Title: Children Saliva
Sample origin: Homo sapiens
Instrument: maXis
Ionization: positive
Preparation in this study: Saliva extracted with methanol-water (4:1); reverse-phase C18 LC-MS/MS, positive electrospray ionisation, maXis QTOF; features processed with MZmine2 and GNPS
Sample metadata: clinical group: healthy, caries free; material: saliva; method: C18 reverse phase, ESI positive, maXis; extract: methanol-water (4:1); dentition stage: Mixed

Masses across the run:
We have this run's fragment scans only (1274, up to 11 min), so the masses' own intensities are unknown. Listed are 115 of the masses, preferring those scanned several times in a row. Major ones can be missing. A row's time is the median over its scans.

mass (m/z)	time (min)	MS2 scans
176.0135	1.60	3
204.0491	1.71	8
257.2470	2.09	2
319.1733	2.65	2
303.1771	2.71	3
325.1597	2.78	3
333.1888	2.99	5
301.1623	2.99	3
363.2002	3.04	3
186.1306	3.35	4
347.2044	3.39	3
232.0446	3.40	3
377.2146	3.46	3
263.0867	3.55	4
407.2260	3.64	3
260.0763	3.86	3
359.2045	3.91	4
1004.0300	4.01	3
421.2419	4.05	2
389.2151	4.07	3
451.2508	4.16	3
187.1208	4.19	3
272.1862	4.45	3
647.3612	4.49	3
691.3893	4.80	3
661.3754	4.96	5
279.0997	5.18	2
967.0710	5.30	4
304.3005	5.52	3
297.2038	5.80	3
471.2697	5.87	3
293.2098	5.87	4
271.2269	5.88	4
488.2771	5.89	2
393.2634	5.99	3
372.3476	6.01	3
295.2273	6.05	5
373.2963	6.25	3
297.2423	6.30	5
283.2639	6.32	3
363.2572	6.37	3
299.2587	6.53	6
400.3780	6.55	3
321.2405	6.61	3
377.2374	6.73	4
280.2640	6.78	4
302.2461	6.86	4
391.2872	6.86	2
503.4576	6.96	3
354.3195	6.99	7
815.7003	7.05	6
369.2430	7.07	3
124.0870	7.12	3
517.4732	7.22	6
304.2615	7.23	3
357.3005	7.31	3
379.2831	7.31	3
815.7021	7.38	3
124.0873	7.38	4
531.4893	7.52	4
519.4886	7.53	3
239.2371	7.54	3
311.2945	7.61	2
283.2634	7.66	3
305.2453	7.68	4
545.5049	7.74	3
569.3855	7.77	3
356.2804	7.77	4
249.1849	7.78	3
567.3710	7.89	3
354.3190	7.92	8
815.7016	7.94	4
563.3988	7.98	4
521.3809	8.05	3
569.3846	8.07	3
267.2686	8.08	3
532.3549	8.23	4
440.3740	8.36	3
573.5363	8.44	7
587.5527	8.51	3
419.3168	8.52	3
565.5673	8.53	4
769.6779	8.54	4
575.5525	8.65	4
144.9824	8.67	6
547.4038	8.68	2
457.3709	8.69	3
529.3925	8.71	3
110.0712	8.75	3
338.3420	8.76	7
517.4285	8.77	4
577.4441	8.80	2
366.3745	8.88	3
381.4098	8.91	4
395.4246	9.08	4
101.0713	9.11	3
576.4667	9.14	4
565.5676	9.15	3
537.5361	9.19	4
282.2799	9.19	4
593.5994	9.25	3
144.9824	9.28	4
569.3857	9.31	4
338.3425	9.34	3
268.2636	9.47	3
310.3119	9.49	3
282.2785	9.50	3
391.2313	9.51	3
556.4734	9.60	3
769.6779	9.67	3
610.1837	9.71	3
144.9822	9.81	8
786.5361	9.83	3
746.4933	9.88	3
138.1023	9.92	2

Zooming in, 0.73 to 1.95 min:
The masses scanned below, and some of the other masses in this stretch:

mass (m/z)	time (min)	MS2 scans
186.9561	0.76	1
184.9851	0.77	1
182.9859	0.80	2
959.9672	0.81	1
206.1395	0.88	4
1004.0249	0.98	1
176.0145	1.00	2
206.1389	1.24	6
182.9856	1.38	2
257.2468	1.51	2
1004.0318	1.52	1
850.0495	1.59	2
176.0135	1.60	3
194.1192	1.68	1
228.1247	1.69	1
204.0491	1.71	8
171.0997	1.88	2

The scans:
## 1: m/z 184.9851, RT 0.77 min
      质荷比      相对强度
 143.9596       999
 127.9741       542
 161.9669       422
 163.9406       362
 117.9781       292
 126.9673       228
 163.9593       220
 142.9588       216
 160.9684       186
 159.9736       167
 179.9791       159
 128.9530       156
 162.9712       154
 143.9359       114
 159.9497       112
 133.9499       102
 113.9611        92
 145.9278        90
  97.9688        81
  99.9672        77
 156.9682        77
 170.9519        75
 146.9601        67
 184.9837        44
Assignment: Reads as inorganic or metal-containing ion. A better scan would help confirm this.

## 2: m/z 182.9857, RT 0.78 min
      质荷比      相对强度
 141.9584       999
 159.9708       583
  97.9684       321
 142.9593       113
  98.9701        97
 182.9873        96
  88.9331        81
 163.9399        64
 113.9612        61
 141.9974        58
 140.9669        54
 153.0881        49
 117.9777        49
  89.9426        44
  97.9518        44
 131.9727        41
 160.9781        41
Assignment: Reads as inorganic or metal-containing ion.

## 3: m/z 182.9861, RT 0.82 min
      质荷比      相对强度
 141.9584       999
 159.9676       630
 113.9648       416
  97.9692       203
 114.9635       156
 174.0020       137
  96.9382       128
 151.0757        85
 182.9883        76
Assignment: Reads as inorganic or metal-containing ion.

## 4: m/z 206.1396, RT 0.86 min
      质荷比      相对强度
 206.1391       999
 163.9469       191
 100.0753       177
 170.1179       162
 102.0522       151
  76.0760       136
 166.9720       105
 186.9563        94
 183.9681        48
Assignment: Ion formula probably C9H20NO4+.

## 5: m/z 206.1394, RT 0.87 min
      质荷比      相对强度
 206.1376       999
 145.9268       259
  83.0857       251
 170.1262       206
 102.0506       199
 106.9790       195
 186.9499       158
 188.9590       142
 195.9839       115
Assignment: Ion formula probably C9H20NO4+. A better scan would help confirm this.

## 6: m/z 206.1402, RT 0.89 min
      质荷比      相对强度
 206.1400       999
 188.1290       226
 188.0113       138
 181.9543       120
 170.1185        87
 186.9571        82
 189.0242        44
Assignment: Ion formula probably C9H20NO4+. A better scan would help confirm this.

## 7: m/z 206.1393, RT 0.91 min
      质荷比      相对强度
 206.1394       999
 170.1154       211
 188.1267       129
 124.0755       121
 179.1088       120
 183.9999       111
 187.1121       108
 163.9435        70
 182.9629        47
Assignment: C9H20NO4+; most likely C9H19NO4 as [M+H]+. No structure assigned.

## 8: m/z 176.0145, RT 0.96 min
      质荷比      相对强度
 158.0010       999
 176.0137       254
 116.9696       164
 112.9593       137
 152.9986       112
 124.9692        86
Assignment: Probably not a sample metabolite as such: iron adduct ion, FeC5H12O3+. A better scan would help confirm this.

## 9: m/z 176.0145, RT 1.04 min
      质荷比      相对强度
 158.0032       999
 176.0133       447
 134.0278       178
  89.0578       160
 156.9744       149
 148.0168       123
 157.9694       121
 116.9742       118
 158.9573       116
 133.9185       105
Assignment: Reads as inorganic or metal-containing ion. A better scan would help confirm this.

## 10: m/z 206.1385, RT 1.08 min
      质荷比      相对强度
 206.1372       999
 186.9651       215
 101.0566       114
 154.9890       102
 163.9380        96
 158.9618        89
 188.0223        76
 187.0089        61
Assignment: Ion formula probably C9H20NO4+. A better scan would help confirm this.

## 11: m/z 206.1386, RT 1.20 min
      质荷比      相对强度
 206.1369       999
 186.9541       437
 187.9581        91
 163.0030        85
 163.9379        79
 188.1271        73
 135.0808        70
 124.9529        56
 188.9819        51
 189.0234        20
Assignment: Ion formula probably C9H20NO4+.

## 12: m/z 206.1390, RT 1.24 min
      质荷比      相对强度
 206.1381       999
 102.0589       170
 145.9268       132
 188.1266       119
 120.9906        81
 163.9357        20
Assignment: Ion formula probably C9H20NO4+.

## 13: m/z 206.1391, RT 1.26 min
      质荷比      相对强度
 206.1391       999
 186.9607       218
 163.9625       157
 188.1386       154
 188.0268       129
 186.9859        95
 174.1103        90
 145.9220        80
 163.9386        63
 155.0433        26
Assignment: Ion formula probably C9H20NO4+. A better scan would help confirm this.

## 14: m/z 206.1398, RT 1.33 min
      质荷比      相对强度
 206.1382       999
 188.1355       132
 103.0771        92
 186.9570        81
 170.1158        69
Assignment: Ion formula probably C9H20NO4+. A better scan would help confirm this.

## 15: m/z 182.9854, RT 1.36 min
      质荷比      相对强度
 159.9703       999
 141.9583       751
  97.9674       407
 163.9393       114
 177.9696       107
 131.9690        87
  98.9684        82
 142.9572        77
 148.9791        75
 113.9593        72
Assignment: Reads as inorganic or metal-containing ion.

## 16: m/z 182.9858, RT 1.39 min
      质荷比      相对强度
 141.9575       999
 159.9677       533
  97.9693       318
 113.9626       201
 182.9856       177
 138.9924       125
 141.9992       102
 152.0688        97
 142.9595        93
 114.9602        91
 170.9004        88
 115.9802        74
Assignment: Reads as inorganic or metal-containing ion.

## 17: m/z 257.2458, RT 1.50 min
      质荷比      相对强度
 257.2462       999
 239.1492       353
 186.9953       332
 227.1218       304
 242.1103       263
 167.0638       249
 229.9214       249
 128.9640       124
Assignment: Ion formula probably C16H33O2+. A better scan would help confirm this. Much of the strong signal is not assigned to this ion.

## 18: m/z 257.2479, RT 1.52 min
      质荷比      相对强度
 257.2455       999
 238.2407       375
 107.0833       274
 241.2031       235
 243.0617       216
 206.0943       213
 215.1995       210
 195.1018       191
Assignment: Ion formula probably C16H33O2+. A better scan would help confirm this.

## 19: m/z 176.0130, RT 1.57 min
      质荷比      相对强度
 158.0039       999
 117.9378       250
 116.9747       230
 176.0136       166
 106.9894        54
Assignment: Probably not a sample metabolite as such: iron adduct ion, FeC5H12O3+. A better scan would help confirm this.

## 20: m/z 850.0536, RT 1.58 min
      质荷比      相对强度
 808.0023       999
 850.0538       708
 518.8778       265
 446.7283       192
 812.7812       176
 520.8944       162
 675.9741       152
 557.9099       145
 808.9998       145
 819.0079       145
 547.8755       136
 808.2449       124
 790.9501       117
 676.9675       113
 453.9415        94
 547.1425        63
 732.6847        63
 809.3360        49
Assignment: Losses from the precursor: CH5N to 819.0079, C3H6 to 808.0023.

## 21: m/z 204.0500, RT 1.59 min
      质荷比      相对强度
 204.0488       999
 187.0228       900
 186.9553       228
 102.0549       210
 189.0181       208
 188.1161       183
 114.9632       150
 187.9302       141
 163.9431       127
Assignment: Likely 4-(2-Aminoethyl)benzenesulfonyl fluoride, NCCc1ccc(S(=O)(=O)F)cc1 (C8H10FNO2S, [M+H]+). A better scan would help confirm this.
Peak formulas, by exact mass:
  102.0549 C4H8NO2+ loss of C4H3FS
  187.0228 C8H8FO2S+ loss of NH3
  204.0488 C8H11FNO2S+ precursor
Possible structures for C8H10FNO2S [M+H]+ (probability):
  4-(2-Aminoethyl)benzenesulfonyl fluoride, NCCc1ccc(S(=O)(=O)F)cc1: 0.85
  other: 0.15

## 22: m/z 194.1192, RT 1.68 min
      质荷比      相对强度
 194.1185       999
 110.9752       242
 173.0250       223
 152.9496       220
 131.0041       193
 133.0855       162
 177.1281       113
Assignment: Ion formula probably C11H16NO2+. A better scan would help confirm this.

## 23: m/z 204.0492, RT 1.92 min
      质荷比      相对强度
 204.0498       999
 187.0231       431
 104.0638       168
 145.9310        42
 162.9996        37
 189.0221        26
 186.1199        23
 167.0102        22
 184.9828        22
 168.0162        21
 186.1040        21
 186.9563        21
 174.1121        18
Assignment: Ion formula C8H11FNO2S+; adduct and structure open. Likely class: Benzene and substituted derivatives. A better scan would help confirm this.
Peak formulas, by exact mass:
  187.0231 C8H8FO2S+ loss of NH3
  204.0498 C8H11FNO2S+ precursor

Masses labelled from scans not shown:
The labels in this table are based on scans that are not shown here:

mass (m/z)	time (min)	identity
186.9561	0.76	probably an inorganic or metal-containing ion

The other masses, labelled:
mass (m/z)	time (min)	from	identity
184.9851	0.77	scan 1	probably an inorganic or metal-containing ion
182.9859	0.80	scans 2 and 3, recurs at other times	probably an inorganic or metal-containing ion (perhaps background, or a peak's tail)
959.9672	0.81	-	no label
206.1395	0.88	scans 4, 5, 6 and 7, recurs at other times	probably C9H19NO4 [M+H]+ (perhaps background, or a peak's tail)
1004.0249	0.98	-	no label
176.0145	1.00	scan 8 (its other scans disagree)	probably an iron adduct ion
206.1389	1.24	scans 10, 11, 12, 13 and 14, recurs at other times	tentatively C9H20NO4+ (perhaps background, or a peak's tail)
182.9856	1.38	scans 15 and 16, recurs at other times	probably an inorganic or metal-containing ion (perhaps background, or a peak's tail)
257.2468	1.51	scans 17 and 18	tentatively C16H33O2+ (the spectrum may be mixed)
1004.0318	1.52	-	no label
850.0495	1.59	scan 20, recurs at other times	no label (perhaps background, or a peak's tail)
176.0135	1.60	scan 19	probably an iron adduct ion
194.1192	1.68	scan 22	tentatively C11H16NO2+
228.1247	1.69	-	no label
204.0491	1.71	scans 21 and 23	likely 4-(2-Aminoethyl)benzenesulfonyl fluoride, C8H10FNO2S [M+H]+, usually a lab contaminant
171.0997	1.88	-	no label